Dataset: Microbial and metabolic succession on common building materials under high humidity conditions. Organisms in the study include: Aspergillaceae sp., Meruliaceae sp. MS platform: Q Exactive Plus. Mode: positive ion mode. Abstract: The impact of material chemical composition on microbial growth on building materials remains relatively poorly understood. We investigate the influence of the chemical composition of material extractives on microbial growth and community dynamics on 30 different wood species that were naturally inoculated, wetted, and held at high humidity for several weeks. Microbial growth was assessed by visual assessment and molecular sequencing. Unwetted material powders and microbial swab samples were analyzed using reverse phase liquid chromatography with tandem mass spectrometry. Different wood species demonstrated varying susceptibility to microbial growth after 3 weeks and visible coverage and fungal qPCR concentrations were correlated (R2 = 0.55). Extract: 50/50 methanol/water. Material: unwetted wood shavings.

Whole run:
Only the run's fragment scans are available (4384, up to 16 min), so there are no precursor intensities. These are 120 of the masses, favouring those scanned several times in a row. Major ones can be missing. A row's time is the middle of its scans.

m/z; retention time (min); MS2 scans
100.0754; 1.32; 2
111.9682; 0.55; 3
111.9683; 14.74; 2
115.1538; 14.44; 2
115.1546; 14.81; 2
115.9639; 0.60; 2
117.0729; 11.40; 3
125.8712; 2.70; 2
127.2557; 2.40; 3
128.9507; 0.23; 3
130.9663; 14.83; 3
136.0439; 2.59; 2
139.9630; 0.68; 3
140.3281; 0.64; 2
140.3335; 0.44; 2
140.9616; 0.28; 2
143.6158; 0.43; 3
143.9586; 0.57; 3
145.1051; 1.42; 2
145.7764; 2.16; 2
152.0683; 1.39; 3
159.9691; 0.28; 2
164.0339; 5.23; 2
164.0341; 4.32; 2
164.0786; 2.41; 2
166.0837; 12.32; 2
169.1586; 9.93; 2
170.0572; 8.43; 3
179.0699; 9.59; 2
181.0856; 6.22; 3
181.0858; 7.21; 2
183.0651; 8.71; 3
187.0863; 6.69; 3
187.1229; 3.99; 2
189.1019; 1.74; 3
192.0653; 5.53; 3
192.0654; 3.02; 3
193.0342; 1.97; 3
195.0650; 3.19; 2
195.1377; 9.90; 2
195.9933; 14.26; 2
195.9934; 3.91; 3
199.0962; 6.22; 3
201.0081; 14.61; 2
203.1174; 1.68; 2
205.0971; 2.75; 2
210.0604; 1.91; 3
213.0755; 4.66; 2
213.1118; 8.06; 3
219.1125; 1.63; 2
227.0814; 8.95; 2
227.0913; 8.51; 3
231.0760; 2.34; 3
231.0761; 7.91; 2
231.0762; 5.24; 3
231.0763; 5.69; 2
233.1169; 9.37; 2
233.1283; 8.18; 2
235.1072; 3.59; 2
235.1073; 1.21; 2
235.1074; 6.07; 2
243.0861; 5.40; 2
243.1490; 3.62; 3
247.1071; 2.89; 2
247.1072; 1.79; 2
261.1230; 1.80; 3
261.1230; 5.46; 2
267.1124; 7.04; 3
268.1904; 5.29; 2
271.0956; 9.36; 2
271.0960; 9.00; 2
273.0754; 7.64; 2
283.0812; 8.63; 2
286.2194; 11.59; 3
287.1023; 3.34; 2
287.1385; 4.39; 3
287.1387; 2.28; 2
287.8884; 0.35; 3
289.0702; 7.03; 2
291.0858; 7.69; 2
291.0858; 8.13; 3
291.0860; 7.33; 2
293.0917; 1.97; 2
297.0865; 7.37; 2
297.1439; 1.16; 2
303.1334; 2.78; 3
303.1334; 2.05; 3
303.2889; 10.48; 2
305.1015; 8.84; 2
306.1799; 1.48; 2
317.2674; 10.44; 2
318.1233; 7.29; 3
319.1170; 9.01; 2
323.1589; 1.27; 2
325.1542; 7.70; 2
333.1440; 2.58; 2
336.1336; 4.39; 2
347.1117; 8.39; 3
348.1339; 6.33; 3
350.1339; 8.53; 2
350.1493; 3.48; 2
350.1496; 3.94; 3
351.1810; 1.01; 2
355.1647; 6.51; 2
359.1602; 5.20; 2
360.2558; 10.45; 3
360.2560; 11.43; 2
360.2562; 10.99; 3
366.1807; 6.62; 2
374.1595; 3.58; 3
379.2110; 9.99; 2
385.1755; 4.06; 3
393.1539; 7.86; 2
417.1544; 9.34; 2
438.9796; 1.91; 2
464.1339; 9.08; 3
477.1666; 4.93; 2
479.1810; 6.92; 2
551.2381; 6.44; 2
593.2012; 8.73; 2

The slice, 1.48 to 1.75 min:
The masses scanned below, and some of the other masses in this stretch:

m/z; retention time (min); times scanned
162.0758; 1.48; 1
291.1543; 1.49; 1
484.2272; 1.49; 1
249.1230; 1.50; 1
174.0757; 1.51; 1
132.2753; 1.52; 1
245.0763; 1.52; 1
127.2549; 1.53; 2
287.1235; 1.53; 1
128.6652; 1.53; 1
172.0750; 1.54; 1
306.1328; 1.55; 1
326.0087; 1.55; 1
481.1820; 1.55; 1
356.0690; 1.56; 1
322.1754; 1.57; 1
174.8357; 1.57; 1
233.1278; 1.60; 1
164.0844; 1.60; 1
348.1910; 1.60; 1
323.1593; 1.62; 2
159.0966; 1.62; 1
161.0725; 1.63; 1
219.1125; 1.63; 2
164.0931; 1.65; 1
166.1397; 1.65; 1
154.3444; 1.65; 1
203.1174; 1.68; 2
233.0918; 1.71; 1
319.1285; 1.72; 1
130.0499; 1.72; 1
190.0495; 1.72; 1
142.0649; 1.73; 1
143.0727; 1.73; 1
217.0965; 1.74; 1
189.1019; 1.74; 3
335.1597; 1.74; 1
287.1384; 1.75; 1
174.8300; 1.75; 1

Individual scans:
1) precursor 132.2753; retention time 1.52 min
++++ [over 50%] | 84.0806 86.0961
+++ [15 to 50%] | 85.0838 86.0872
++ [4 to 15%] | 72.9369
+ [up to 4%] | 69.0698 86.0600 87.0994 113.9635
No formula scored well. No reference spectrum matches.

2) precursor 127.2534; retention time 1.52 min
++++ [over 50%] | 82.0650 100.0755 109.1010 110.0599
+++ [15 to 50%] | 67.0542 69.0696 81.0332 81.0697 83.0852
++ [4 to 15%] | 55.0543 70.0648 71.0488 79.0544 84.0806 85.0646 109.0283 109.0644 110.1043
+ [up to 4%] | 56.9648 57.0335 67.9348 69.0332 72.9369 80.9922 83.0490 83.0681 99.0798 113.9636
No formula scored well. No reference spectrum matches.

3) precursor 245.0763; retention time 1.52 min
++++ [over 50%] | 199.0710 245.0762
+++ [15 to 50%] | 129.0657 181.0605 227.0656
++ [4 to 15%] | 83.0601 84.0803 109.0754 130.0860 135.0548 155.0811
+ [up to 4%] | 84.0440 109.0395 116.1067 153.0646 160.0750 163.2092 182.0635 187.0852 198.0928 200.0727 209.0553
C9H13N2O6+; most likely C9H12N2O6 as [M+H]+. No structure assigned. Likely class: Carboxylic acids and derivatives.
Peak assignments:
83.0601 C4H7N2+
84.0803 C5H10N+
109.0754 C6H9N2+
129.0657 C5H9N2O2+
130.0860 C6H12NO2+
135.0548 C7H7N2O+
155.0811 C7H11N2O2+ (loss of C2H2O4)
181.0605 C8H9N2O3+ (loss of CH2O2 + H2O)
199.0710 C8H11N2O4+ (loss of CH2O2)
227.0656 C9H11N2O5+ (loss of H2O)
245.0762 C9H13N2O6+ precursor
Ranked candidates for C9H12N2O6 [M+H]+:
N#CCCC(NC(CC(=O)O)C(=O)O)C(=O)O (in silico) 10%
other 90%

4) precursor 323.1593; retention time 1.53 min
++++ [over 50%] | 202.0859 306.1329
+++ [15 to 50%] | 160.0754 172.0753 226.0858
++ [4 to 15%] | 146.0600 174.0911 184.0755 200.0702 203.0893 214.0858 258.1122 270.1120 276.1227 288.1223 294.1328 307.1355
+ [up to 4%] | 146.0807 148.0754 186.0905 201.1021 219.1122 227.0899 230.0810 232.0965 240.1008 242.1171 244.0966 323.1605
Composition C16H23N2O5+; not identified further.
Peak assignments:
146.0600 C9H8NO+
160.0754 C10H10NO+
172.0753 C11H10NO+
174.0911 C11H12NO+
202.0859 C12H12NO2+
214.0858 C13H12NO2+
226.0858 C14H12NO2+
258.1122 C15H16NO3+
270.1120 C16H16NO3+ (loss of 2 H2O + NH3)
276.1227 C15H18NO4+ (loss of CH5NO)
288.1223 C16H18NO4+ (loss of H2O + NH3)
294.1328 C15H20NO5+ (loss of CH3N)
306.1329 C16H20NO5+ (loss of NH3)
323.1605 C16H23N2O5+ precursor

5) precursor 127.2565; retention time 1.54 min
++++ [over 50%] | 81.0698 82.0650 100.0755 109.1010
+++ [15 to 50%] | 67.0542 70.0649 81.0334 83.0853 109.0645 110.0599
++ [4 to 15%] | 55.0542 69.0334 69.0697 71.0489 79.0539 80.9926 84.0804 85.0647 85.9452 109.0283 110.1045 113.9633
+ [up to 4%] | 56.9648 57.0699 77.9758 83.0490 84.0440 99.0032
No formula scored well. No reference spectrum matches.

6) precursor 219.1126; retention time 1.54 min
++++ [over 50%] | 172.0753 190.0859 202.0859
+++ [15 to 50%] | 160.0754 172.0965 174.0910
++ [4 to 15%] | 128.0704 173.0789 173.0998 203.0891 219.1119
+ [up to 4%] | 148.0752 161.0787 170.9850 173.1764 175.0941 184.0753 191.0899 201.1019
C12H15N2O2+; most likely C12H14N2O2 as [M+H]+. No structure assigned.
Peak assignments:
128.0704 C6H10NO2+ (loss of C6H5N)
160.0754 C10H10NO+ (loss of C2H5NO)
172.0753 C11H10NO+ (loss of CH5NO)
174.0910 C11H12NO+ (loss of CH3NO)
190.0859 C11H12NO2+ (loss of CH3N)
202.0859 C12H12NO2+ (loss of NH3)
219.1119 C12H15N2O2+ precursor

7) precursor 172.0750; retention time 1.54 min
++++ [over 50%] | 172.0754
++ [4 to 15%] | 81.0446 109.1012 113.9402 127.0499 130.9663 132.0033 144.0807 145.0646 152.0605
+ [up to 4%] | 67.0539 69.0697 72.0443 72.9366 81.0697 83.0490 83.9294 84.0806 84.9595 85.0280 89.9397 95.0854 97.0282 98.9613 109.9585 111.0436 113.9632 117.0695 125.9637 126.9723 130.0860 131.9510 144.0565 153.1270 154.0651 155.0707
Tentative composition C11H10NO+. Possibly formed in the source.

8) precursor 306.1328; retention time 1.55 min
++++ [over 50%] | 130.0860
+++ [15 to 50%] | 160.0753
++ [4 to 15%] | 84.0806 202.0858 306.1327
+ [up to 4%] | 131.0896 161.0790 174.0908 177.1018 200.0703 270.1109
Composition C16H20NO5+; not identified further. This ion alone may not settle the call.
Peak assignments:
84.0806 C5H10N+
130.0860 C6H12NO2+
160.0753 C10H10NO+
202.0858 C12H12NO2+
306.1327 C16H20NO5+ precursor

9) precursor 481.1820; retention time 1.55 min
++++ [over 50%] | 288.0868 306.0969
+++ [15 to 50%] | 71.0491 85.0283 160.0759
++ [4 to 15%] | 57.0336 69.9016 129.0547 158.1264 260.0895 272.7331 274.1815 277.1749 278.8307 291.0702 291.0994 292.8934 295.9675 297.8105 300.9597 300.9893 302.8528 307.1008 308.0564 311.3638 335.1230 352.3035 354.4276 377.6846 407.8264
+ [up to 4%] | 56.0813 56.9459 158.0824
Fragments with one fitting formula: 129.0547 C6H9O3+, 85.0283 C4H5O2+, 71.0491 C4H7O+. Candidate ion formulas, none certain: C22H29N2O10+ 0.09. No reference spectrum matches.

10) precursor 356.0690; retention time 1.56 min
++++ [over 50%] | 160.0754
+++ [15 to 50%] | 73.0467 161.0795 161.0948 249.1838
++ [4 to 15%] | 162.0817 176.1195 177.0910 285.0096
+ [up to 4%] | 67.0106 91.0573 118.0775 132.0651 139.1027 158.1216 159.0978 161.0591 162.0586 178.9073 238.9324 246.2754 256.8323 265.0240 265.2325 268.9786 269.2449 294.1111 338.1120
Candidate ion formulas, none certain: C17H14N3O4S+ 0.43. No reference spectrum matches.

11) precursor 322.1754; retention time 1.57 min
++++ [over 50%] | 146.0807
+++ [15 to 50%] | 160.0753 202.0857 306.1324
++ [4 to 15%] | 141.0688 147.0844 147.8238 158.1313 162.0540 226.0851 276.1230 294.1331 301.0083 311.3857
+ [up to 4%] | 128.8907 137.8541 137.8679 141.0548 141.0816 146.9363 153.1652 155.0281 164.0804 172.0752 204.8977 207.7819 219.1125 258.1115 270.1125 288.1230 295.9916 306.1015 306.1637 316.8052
C16H24N3O4+; most likely C16H23N3O4 as [M+H]+. No structure assigned.
Peak assignments:
141.0688 C11H9+
146.0807 C6H12NO3+
160.0753 C10H10NO+
162.0540 C9H8NO2+
202.0857 C12H12NO2+
226.0851 C14H12NO2+
276.1230 C15H18NO4+ (loss of CH6N2)

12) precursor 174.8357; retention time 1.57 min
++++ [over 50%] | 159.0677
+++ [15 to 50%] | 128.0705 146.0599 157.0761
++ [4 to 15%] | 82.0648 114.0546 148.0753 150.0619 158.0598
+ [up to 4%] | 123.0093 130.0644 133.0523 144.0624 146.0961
No formula scored well. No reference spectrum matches.

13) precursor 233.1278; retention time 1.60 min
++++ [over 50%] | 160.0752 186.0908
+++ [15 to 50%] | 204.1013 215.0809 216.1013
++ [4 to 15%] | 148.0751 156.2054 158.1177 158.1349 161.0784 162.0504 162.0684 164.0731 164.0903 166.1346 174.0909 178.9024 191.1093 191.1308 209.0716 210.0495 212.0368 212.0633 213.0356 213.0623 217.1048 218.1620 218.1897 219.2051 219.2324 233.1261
C13H17N2O2+; most likely C13H16N2O2 as [M+H]+. No structure assigned.
Peak assignments:
148.0751 C9H10NO+ (loss of C4H7NO)
160.0752 C10H10NO+ (loss of C3H7NO)
174.0909 C11H12NO+ (loss of C2H5NO)
186.0908 C12H12NO+ (loss of CH5NO)
204.1013 C12H14NO2+ (loss of CH3N)
216.1013 C13H14NO2+ (loss of NH3)
233.1261 C13H17N2O2+ precursor

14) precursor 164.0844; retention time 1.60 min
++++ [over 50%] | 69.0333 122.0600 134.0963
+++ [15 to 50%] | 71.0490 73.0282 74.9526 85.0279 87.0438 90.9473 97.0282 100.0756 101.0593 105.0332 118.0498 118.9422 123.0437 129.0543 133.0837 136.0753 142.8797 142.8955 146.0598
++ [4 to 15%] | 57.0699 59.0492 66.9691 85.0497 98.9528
Fragments with one fitting formula: 100.0756 C5H10NO+, 85.0279 C4H5O2+, 71.0490 C4H7O+, 59.0492 C3H7O+, 57.0699 C4H9+. No formula scored well. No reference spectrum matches.

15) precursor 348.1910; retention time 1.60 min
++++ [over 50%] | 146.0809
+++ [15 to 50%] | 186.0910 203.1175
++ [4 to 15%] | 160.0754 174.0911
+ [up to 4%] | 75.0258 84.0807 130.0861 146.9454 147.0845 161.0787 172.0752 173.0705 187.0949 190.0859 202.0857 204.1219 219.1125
[2M+NH4]+ of C9H11NO2; best candidate, uncertain: Phenylalanine, NC(Cc1ccccc1)C(=O)O. This ion alone may not settle the call.
Peak assignments:
146.0809 C6H12NO3+
160.0754 C10H10NO+
174.0911 C11H12NO+
186.0910 C12H12NO+
203.1175 C12H15N2O+

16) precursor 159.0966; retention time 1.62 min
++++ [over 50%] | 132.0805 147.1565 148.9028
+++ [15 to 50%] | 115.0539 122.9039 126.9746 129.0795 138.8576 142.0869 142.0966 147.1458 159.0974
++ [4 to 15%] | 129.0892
No formula scored well. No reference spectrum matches.

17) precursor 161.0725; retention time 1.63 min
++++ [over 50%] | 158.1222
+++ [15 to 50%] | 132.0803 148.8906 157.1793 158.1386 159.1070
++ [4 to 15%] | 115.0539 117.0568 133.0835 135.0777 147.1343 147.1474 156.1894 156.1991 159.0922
Fragments with one fitting formula: 115.0539 C9H7+. No formula scored well. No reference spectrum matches.

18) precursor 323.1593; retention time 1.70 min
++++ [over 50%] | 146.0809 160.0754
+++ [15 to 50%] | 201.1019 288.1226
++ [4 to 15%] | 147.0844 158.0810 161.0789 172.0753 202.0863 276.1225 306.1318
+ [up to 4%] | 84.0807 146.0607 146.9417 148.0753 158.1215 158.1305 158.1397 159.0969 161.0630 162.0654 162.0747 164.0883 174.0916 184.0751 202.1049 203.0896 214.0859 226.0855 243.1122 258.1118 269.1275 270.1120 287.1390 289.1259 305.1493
C16H23N2O5+; most likely C16H22N2O5 as [M+H]+. No structure assigned.
Peak assignments:
146.0809 C6H12NO3+
158.0810 C7H12NO3+
160.0754 C10H10NO+
172.0753 C11H10NO+
201.1019 C12H13N2O+
202.0863 C12H12NO2+
276.1225 C15H18NO4+ (loss of CH5NO)
288.1226 C16H18NO4+ (loss of H2O + NH3)
306.1318 C16H20NO5+ (loss of NH3)
Ranked candidates for C16H22N2O5 [M+H]+:
CC1OC(NCCc2c[nH]c3ccc(O)cc23)C(O)C(O)C1O (in silico) 7%
CC1OC(O)C(NCCc2c[nH]c3ccc(O)cc23)C(O)C1O (in silico) 5%
other 88%

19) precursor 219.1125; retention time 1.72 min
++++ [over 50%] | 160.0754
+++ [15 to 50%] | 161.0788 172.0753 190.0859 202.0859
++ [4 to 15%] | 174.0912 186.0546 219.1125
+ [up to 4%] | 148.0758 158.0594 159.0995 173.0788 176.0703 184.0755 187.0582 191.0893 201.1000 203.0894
Composition C12H15N2O2+; not identified further.
Peak assignments:
160.0754 C10H10NO+ (loss of C2H5NO)
172.0753 C11H10NO+ (loss of CH5NO)
174.0912 C11H12NO+ (loss of CH3NO)
190.0859 C11H12NO2+ (loss of CH3N)
202.0859 C12H12NO2+ (loss of NH3)
219.1125 C12H15N2O2+ precursor

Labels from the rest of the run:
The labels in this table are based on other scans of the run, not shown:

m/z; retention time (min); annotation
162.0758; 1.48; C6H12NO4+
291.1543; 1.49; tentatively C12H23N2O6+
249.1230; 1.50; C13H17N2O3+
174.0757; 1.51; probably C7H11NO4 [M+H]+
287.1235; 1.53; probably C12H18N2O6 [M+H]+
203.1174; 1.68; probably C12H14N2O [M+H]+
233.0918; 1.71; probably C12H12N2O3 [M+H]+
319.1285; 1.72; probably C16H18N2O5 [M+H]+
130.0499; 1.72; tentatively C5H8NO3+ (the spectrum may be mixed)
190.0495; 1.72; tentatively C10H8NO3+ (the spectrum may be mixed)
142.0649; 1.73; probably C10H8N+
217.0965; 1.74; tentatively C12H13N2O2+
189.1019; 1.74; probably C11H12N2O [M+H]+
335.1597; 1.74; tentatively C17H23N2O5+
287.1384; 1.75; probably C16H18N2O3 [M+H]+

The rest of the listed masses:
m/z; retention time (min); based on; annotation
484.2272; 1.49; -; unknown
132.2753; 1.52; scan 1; unknown
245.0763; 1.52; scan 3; probably C9H12N2O6 [M+H]+
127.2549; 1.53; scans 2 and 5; unknown
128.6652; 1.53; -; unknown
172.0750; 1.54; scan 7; tentatively C11H10NO+
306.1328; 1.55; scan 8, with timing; probably [M+H-NH3]+ of the molecule that gives 323.1593 (C16H22N2O5)
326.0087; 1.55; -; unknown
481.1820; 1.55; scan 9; unknown
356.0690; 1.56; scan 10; unknown
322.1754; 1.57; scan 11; probably C16H23N3O4 [M+H]+
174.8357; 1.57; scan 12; unknown
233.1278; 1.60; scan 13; probably C13H16N2O2 [M+H]+
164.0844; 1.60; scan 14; unknown
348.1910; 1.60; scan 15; tentatively Phenylalanine, C9H11NO2 [2M+NH4]+
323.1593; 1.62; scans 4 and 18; probably C16H22N2O5 [M+H]+
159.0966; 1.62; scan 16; unknown
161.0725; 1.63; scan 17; unknown
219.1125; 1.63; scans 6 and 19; probably C12H14N2O2 [M+H]+
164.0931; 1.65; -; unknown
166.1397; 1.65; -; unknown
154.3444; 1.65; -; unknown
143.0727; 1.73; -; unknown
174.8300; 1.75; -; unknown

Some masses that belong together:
- At 1.62 min, 2 masses probably come from one molecule, C16H22N2O5: 323.1593 [M+H]+ and 306.1328 [M+H-NH3]+.